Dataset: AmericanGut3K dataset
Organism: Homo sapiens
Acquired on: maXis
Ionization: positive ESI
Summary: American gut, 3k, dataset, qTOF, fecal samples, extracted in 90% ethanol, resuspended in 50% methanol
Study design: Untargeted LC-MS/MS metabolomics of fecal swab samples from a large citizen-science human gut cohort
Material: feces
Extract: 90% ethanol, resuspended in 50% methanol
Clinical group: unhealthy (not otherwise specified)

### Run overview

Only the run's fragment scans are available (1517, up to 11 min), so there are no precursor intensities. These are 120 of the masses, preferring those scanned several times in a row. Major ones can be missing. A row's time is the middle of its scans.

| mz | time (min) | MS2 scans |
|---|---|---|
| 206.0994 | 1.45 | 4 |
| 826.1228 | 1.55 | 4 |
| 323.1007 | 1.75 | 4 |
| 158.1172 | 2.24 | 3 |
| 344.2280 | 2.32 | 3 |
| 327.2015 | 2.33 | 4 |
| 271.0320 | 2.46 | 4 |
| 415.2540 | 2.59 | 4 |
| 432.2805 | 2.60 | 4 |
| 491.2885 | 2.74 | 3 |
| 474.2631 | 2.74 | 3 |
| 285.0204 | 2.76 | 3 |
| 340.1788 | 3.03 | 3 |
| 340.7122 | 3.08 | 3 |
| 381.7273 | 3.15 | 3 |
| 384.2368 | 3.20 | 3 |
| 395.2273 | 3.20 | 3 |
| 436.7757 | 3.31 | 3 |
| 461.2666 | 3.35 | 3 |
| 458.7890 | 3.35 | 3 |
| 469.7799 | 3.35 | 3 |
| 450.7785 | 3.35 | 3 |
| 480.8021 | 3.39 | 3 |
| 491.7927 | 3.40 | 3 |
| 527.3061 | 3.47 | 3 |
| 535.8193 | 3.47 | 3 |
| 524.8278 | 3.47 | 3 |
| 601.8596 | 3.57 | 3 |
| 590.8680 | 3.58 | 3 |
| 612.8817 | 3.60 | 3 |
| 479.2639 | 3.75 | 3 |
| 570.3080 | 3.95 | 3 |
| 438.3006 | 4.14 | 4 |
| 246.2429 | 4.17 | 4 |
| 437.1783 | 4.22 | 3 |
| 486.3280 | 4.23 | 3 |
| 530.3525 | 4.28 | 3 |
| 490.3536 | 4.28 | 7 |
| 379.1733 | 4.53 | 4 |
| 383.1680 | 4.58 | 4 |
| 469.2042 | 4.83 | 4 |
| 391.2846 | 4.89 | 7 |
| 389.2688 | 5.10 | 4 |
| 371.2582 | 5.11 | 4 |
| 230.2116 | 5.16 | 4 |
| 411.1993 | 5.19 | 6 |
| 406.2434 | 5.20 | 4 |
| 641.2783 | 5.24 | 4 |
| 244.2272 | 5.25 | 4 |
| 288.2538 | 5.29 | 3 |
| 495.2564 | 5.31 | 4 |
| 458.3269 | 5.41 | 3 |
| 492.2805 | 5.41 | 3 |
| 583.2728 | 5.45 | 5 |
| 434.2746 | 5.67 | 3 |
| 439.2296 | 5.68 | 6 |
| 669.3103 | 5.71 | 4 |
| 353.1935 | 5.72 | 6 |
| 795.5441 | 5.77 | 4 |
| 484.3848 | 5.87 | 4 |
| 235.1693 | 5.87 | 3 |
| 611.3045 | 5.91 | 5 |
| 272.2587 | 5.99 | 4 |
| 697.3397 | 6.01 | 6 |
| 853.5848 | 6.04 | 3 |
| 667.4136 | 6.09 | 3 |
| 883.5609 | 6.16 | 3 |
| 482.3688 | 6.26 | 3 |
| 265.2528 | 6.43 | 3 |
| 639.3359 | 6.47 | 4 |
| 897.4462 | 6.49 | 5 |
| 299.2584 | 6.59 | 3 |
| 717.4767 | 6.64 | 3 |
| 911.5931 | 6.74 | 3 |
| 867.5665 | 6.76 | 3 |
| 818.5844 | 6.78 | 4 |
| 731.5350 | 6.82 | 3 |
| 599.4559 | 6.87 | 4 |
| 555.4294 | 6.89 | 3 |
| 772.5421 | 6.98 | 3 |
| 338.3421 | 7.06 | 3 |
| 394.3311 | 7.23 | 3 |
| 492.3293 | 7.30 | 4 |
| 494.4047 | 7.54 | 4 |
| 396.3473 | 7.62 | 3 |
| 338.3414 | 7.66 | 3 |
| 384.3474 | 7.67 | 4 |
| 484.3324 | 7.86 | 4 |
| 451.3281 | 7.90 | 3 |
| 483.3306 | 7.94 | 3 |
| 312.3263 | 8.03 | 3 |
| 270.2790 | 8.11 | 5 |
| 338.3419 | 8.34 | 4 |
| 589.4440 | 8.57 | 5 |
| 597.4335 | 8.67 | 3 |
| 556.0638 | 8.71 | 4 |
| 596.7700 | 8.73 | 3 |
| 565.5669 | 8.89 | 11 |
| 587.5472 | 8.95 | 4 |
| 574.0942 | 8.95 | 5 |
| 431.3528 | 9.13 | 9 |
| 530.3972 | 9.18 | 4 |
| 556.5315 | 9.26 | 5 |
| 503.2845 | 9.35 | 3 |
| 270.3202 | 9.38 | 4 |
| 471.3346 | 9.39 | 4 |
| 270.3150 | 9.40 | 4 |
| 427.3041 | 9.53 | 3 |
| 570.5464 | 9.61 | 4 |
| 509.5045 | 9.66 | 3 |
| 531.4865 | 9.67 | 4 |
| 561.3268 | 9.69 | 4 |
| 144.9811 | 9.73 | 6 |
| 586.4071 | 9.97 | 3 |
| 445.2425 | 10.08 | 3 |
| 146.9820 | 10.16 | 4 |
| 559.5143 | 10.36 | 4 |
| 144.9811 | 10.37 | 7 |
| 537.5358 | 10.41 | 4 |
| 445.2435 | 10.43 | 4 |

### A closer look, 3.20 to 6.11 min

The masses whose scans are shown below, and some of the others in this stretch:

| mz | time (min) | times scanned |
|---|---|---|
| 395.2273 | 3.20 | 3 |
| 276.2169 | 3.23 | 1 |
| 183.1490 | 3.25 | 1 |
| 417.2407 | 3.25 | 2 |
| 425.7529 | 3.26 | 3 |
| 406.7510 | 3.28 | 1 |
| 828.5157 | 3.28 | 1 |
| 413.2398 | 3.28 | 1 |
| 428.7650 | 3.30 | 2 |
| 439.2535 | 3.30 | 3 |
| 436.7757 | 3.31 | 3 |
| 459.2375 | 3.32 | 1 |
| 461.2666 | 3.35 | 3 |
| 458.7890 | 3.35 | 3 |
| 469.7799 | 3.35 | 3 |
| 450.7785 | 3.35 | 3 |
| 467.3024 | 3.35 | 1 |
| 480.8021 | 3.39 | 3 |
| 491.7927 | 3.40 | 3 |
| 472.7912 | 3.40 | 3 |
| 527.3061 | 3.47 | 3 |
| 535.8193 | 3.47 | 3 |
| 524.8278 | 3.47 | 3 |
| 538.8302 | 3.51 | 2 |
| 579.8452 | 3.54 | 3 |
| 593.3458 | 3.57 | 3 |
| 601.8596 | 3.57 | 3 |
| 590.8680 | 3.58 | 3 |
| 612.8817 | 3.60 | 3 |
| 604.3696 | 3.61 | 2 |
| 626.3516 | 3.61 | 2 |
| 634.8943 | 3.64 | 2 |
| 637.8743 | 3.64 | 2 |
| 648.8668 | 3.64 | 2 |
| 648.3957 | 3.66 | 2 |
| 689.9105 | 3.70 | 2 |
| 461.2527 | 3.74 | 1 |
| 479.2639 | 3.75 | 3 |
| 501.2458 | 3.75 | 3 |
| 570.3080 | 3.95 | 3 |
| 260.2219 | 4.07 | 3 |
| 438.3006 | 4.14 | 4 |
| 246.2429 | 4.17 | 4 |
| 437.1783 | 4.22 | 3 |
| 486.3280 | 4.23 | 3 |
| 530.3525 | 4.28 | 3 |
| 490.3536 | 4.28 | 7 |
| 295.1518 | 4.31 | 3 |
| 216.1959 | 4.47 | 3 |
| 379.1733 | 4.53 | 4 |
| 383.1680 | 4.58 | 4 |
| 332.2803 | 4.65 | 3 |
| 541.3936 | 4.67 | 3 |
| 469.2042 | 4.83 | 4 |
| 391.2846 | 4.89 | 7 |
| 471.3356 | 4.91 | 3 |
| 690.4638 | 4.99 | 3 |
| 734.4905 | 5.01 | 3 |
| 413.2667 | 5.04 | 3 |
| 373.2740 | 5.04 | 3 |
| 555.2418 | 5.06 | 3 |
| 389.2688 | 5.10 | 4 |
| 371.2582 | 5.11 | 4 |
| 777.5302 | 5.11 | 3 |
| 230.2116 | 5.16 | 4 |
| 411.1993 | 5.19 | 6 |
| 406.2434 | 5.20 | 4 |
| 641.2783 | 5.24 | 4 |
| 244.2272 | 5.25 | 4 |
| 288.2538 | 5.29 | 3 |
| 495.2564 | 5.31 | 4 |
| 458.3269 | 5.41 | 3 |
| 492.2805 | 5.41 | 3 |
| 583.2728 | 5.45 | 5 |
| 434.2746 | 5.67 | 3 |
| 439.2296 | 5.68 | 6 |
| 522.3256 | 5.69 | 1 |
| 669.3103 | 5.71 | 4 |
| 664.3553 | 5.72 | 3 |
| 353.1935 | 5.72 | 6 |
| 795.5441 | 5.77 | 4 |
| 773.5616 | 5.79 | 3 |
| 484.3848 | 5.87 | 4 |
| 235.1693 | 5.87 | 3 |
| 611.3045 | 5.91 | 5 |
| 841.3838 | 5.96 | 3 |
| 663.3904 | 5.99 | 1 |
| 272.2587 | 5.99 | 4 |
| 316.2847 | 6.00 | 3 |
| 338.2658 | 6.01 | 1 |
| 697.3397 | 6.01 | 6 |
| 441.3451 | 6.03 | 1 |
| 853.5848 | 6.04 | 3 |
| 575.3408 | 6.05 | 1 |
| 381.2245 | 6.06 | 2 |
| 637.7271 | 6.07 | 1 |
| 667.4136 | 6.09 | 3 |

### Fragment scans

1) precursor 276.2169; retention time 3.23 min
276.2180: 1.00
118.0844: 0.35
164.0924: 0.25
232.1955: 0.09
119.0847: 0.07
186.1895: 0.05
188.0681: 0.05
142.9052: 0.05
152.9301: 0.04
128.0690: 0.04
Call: Composition C14H30NO4+; not identified further. A better scan would help confirm this.

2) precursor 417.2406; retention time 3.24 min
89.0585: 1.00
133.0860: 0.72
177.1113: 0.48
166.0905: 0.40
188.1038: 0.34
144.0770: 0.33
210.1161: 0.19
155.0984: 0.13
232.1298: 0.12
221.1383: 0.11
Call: By mass alone: 133.0860 C6H13O3+, 89.0585 C4H9O2+. Possible markers: 133.0860 (polyethylene glycol unit), 89.0585 (polyethylene glycol unit). No formula scored well. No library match.

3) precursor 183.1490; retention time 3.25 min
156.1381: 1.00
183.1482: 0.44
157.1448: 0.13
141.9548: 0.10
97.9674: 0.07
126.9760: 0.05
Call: C10H19N2O+; most likely C10H18N2O as [M+H]+. No structure assigned. A better scan would help confirm this. Confidence 0.91.
Peak assignments: 156.1381: C9H18NO+ (loss of HCN) | 183.1482: C10H19N2O+ precursor

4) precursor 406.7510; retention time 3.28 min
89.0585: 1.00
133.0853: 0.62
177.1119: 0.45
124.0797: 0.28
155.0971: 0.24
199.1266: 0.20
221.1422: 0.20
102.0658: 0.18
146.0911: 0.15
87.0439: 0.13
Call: By mass alone: 146.0911 C5H12N3O2+, 89.0585 C4H9O2+, 87.0439 C4H7O2+. Possible markers: 89.0585 (polyethylene glycol unit). No formula scored well. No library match.

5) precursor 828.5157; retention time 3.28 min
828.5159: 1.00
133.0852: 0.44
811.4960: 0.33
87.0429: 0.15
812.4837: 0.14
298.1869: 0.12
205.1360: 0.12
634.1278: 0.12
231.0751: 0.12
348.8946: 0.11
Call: Ion formula probably C36H78NO19+. A better scan would help confirm this.

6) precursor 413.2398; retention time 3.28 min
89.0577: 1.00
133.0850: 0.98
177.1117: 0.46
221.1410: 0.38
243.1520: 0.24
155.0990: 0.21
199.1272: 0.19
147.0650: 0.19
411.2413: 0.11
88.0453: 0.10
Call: Ion formula probably C18H37O10+. A better scan would help confirm this. Some main peaks are unassigned, so the spectrum may be mixed.

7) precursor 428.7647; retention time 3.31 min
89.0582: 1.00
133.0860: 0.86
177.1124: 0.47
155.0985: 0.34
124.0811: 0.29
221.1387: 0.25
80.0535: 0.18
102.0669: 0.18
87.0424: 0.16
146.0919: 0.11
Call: By mass alone: 133.0860 C6H13O3+. Possible markers: 133.0860 (polyethylene glycol unit). No formula scored well. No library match.

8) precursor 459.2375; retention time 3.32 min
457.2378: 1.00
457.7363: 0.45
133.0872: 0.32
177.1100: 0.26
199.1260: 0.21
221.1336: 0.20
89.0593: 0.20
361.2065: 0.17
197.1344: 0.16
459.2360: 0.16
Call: Composition C26H35O7+; not identified further. Another ion of the same compound would help confirm this. Some main peaks are unassigned, so the spectrum may be mixed.

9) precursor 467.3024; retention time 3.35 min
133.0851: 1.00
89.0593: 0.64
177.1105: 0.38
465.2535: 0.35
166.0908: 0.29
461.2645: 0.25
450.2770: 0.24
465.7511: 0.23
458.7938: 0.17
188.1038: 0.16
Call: Ion formula probably C26H43O7+. A better scan would help confirm this.

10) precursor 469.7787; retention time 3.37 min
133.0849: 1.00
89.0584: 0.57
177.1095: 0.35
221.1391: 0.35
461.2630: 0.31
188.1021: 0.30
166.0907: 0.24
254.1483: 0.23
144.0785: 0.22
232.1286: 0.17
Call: No formula scored well. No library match.

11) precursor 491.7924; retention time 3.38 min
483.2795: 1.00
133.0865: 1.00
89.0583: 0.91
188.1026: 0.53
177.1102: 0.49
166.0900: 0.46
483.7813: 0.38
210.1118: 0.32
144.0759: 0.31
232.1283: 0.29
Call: By mass alone: 144.0759 C5H10N3O2+, 133.0865 C6H13O3+. Possible markers: 133.0865 (polyethylene glycol unit). No formula scored well. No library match.

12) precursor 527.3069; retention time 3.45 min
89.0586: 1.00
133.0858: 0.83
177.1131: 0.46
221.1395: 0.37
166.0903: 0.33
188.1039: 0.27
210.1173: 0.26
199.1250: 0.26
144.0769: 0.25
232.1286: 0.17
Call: Ion formula probably C24H47O12+. A better scan would help confirm this. Confidence 0.72.
Peak assignments: 89.0586: C4H9O2+ | 133.0858: C6H13O3+

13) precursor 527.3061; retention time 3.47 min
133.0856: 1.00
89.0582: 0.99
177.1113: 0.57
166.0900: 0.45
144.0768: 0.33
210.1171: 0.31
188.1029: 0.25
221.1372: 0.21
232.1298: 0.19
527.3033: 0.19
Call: Ion formula probably C24H47O12+. A better scan would help confirm this. Confidence 0.72.
Peak assignments: 133.0856: C6H13O3+ | 177.1113: C8H17O4+ | 221.1372: C10H21O5+ | 527.3033: C24H47O12+ precursor

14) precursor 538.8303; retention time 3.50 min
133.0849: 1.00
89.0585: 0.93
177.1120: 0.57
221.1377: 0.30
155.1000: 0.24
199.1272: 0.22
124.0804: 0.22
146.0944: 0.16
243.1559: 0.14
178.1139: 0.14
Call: By mass alone: 89.0585 C4H9O2+. Possible markers: 89.0585 (polyethylene glycol unit). No formula scored well. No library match.

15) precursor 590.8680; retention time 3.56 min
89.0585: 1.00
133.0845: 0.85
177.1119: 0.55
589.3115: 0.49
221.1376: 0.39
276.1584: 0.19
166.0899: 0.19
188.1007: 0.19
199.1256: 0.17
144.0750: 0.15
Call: By mass alone: 89.0585 C4H9O2+. Possible markers: 89.0585 (polyethylene glycol unit). No formula scored well. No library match.

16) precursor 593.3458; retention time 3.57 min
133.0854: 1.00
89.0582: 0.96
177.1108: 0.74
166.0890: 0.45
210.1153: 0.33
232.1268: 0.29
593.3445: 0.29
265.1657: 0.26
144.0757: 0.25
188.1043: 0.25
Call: By mass alone: 144.0757 C5H10N3O2+. No formula scored well. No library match.

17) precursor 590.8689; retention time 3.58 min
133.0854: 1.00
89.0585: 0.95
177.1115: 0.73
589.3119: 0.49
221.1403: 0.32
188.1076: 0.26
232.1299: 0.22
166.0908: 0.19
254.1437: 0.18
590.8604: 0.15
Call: By mass alone: 89.0585 C4H9O2+. Possible markers: 89.0585 (polyethylene glycol unit). No formula scored well. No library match.

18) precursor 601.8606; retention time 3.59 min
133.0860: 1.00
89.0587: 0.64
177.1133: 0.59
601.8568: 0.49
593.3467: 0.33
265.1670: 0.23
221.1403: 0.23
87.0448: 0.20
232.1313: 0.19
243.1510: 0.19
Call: By mass alone: 133.0860 C6H13O3+, 89.0587 C4H9O2+, 87.0448 C4H7O2+. Possible markers: 133.0860 (polyethylene glycol unit), 89.0587 (polyethylene glycol unit). No formula scored well. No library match.

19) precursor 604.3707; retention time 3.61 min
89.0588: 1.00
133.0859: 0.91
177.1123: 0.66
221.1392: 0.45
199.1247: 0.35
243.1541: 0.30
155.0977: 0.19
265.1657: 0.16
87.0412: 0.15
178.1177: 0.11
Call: Ion formula probably C30H54NO11+. A better scan would help confirm this. Confidence 0.89.
Peak assignments: 89.0588: C4H9O2+ | 133.0859: C6H13O3+ | 177.1123: C8H17O4+ | 221.1392: C10H21O5+ | 265.1657: C12H25O6+

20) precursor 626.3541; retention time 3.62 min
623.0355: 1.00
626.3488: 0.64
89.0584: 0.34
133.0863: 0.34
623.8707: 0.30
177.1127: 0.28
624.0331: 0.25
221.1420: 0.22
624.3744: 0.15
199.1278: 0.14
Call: Ion formula probably C30H53NNaO11+. Another ion of the same compound would help confirm this.

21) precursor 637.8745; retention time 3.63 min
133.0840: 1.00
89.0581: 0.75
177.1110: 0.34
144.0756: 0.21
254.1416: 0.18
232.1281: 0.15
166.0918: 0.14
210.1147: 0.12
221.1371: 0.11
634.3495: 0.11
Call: By mass alone: 144.0756 C5H10N3O2+. No formula scored well. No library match.

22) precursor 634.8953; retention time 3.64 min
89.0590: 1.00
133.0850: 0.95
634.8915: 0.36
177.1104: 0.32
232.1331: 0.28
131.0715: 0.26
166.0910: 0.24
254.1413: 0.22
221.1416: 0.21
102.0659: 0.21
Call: By mass alone: 89.0590 C4H9O2+. Possible markers: 89.0590 (polyethylene glycol unit). No formula scored well. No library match.

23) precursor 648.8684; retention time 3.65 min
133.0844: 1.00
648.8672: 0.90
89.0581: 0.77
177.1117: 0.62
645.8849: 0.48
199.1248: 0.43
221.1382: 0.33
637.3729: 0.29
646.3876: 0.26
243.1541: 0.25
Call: No formula scored well. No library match.

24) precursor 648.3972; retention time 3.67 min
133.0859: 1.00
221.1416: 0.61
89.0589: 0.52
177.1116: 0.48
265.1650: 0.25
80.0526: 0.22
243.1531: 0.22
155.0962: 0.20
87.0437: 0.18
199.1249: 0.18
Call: Ion formula probably C32H58NO12+. A better scan would help confirm this. Confidence 0.81.
Peak assignments: 87.0437: C4H7O2+ | 89.0589: C4H9O2+ | 133.0859: C6H13O3+ | 177.1116: C8H17O4+ | 221.1416: C13H19NO2+• | 265.1650: C12H25O6+

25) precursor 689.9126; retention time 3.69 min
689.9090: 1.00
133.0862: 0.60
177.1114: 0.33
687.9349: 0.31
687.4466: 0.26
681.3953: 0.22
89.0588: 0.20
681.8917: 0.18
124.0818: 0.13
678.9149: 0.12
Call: By mass alone: 133.0862 C6H13O3+, 89.0588 C4H9O2+. Possible markers: 133.0862 (polyethylene glycol unit), 89.0588 (polyethylene glycol unit). No formula scored well. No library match.

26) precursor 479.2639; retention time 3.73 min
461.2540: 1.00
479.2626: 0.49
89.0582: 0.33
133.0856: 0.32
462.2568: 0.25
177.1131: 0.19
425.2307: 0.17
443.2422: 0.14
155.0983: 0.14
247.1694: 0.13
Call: Ion formula probably C26H39O8+. Confidence 0.59.
Peak assignments: 133.0856: C6H13O3+ | 247.1694: C16H23O2+ | 425.2307: C26H33O5+ (loss of 3 H2O) | 443.2422: C26H35O6+ (loss of 2 H2O) | 461.2540: C26H37O7+ (loss of H2O) | 479.2626: C26H39O8+ precursor

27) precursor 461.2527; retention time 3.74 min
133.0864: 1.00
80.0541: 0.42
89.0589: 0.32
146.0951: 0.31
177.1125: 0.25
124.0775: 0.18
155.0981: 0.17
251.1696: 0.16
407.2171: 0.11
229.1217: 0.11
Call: Ion formula probably C26H37O7+. Another ion of the same compound would help confirm this. Confidence 0.76.
Peak assignments: 229.1217: C15H17O2+

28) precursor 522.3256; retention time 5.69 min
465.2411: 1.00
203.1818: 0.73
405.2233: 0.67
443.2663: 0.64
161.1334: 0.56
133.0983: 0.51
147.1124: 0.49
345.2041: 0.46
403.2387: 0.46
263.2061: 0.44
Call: By mass alone: 147.1124 C6H15N2O2+. No formula scored well. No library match.

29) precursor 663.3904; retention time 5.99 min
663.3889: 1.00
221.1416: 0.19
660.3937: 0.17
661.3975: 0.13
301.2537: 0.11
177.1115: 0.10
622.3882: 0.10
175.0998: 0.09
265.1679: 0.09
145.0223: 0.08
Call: Ion formula probably C33H59O13+. A better scan would help confirm this.

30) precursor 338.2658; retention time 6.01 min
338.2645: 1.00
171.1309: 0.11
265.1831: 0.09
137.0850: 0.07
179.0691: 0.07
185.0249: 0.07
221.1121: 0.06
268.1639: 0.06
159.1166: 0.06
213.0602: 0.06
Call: Composition C18H37NNaO3+; not identified further. Another ion of the same compound would help confirm this.

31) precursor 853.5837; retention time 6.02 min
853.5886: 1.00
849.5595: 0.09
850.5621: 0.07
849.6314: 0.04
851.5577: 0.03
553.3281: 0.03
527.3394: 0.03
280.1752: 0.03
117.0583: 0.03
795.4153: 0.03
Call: Ion formula probably C42H86NaO15+. Another ion of the same compound would help confirm this.

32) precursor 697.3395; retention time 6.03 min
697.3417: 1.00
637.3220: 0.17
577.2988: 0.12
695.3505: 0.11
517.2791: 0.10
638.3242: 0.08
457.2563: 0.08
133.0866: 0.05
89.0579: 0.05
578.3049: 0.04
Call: Ion formula probably C33H54NaO14+. A better scan would help confirm this. Confidence 0.80.
Peak assignments: 133.0866: C6H13O3+ | 457.2563: C25H38NaO6+ | 517.2791: C27H42NaO8+ | 697.3417: C33H54NaO14+ precursor

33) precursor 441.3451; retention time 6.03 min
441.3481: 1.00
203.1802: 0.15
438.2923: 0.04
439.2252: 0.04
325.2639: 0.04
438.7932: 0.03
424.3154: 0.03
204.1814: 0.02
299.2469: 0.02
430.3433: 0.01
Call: Ion formula probably C28H45N2O2+. A better scan would help confirm this. Confidence 0.69.
Peak assignments: 203.1802: C15H23+ | 299.2469: C20H31N2+ | 325.2639: C22H33N2+ | 441.3481: C28H45N2O2+ precursor

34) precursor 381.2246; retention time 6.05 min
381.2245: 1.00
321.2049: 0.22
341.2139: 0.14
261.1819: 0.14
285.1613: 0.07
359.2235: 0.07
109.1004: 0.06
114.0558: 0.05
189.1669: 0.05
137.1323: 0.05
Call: Ion formula probably C19H34NaO6+.

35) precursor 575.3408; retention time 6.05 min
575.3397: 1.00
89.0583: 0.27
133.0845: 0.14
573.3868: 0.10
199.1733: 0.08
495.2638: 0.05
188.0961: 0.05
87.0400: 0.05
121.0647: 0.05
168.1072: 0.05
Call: Ion formula probably C29H51O11+. A better scan would help confirm this.

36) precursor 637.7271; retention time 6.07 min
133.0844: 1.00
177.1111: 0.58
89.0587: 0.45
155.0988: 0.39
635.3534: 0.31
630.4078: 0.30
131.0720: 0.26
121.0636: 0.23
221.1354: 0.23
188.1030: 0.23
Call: By mass alone: 89.0587 C4H9O2+. Possible markers: 89.0587 (polyethylene glycol unit). No formula scored well. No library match.

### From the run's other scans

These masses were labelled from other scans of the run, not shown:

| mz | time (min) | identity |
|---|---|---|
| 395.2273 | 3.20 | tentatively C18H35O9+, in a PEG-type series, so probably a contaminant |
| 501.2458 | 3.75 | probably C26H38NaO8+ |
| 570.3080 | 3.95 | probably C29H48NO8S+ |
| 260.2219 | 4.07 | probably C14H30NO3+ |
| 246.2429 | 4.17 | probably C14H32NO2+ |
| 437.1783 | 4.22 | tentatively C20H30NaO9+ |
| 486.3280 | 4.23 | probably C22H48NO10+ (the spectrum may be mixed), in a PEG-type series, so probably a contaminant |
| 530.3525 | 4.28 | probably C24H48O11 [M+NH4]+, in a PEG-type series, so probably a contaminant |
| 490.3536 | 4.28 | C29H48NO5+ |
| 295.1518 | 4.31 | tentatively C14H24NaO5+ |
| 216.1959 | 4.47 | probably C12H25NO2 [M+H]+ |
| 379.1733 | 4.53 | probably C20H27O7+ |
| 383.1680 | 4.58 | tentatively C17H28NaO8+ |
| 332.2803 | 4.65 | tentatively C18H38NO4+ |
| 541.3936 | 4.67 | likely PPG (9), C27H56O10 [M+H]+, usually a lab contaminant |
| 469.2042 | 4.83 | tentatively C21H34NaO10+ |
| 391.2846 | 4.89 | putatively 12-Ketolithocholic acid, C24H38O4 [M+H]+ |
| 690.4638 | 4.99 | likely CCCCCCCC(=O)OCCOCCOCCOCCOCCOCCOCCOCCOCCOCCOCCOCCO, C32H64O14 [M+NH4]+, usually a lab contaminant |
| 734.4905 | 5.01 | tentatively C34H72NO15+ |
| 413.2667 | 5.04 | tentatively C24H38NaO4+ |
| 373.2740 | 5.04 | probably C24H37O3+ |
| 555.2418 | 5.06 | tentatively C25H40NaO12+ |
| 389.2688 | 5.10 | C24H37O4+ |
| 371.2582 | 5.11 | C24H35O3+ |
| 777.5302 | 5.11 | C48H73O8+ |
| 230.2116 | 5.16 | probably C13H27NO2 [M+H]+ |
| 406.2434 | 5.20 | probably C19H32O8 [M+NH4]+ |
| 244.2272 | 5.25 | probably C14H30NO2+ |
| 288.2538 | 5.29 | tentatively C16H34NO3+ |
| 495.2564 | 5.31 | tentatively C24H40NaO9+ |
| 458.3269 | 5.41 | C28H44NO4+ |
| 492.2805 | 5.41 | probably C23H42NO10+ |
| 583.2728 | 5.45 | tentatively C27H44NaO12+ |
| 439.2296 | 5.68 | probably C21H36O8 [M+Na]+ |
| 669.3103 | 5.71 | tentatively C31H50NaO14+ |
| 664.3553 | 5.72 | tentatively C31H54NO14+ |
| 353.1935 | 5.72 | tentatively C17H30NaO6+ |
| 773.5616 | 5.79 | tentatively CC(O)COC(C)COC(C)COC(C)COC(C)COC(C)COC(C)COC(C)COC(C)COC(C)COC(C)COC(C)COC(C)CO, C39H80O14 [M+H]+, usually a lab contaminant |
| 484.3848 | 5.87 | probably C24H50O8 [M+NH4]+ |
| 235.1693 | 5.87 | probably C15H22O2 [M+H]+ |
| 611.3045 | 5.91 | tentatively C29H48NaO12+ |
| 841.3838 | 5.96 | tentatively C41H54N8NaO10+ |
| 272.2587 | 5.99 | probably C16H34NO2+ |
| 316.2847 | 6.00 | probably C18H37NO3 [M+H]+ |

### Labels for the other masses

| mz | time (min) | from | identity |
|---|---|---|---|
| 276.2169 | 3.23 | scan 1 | probably C14H30NO4+ |
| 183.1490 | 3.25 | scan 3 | probably C10H18N2O [M+H]+ |
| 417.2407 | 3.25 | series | likely an ethoxylated polymer, one of a series with steps of C2H4O |
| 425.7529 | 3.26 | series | likely an ethoxylated polymer, one of a series with steps of C2H4O |
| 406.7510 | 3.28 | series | likely an ethoxylated polymer, one of a series with steps of C2H4O |
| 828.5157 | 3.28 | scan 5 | tentatively C36H78NO19+ |
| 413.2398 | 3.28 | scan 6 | tentatively C18H37O10+ (the spectrum may be mixed) |
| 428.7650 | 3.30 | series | likely an ethoxylated polymer, one of a series with steps of C2H4O |
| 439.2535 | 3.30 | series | likely an ethoxylated polymer, one of a series with steps of C2H4O |
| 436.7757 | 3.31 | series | likely an ethoxylated polymer, one of a series with steps of C2H4O |
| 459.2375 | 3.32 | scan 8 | probably C26H35O7+ (the spectrum may be mixed) |
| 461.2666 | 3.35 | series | likely an ethoxylated polymer, one of a series with steps of C2H4O |
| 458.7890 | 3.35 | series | likely an ethoxylated polymer, one of a series with steps of C2H4O |
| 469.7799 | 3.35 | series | likely an ethoxylated polymer, one of a series with steps of C2H4O |
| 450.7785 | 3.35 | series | likely an ethoxylated polymer, one of a series with steps of C2H4O |
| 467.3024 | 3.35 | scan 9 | tentatively C26H43O7+, in a PEG-type series, so probably a contaminant |
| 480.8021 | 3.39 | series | likely an ethoxylated polymer, one of a series with steps of C2H4O |
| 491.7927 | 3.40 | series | likely an ethoxylated polymer, one of a series with steps of C2H4O |
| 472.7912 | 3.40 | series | likely an ethoxylated polymer, one of a series with steps of C2H4O |
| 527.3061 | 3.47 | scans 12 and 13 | tentatively C24H47O12+, in a PEG-type series, so probably a contaminant |
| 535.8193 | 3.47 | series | likely an ethoxylated polymer, one of a series with steps of C2H4O |
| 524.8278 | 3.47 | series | likely an ethoxylated polymer, one of a series with steps of C2H4O |
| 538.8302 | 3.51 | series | likely an ethoxylated polymer, one of a series with steps of C2H4O |
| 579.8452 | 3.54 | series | likely an ethoxylated polymer, one of a series with steps of C2H4O |
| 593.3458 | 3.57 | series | likely an ethoxylated polymer, one of a series with steps of C2H4O |
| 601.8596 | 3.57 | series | likely an ethoxylated polymer, one of a series with steps of C2H4O |
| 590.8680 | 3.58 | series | likely an ethoxylated polymer, one of a series with steps of C2H4O |
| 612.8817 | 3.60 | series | likely an ethoxylated polymer, one of a series with steps of C2H4O |
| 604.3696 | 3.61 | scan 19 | tentatively C30H54NO11+, in a PEG-type series, so probably a contaminant |
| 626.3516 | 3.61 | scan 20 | tentatively C30H53NNaO11+ |
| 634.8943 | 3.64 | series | likely an ethoxylated polymer, one of a series with steps of C2H4O |
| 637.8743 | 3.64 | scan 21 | no label |
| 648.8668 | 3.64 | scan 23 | no label |
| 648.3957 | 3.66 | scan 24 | tentatively C32H58NO12+, in a PEG-type series, so probably a contaminant |
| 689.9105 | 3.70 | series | likely an ethoxylated polymer, one of a series with steps of C2H4O |
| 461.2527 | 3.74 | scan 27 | tentatively C26H37O7+ |
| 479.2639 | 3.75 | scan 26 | tentatively C26H39O8+ |
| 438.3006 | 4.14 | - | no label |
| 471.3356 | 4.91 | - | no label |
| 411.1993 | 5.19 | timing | probably [M+Na]+ of the molecule that gives 406.2434 (C19H32O8) |
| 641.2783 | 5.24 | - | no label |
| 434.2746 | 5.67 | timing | probably [M+NH4]+ of the molecule that gives 439.2296 (C21H36O8) |
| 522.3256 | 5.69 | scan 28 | no label |
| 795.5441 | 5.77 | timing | probably [M+Na]+ of the molecule that gives 773.5616 (C39H80O14), usually a lab contaminant |
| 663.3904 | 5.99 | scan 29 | tentatively C33H59O13+ |
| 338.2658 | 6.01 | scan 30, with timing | probably [M+Na]+ of the molecule that gives 316.2847 (C18H37NO3) |
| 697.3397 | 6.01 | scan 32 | tentatively C33H54NaO14+ |
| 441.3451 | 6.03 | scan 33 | tentatively C28H45N2O2+ |
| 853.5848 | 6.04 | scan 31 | tentatively C42H86NaO15+ |
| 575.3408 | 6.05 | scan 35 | tentatively C29H51O11+ |
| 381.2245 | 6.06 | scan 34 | tentatively C19H34NaO6+ |
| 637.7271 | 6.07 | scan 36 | no label |
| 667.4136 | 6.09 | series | likely an ethoxylated polymer, one of a series with steps of C2H4O |

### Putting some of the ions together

- At 5.20 min, 2 masses probably come from one molecule, C19H32O8: 406.2434 [M+NH4]+ and 411.1993 [M+Na]+.
- At 5.68 min, 2 masses probably come from one molecule, C21H36O8: 439.2296 [M+Na]+ and 434.2746 [M+NH4]+.
- At 5.79 min, 2 masses probably come from one molecule, tentatively CC(O)COC(C)COC(C)COC(C)COC(C)COC(C)COC(C)COC(C)COC(C)COC(C)COC(C)COC(C)COC(C)CO (C39H80O14), usually a lab contaminant: 773.5616 [M+H]+ and 795.5441 [M+Na]+.
- At 6.00 min, 2 masses probably come from one molecule, C18H37NO3: 316.2847 [M+H]+ and 338.2658 [M+Na]+.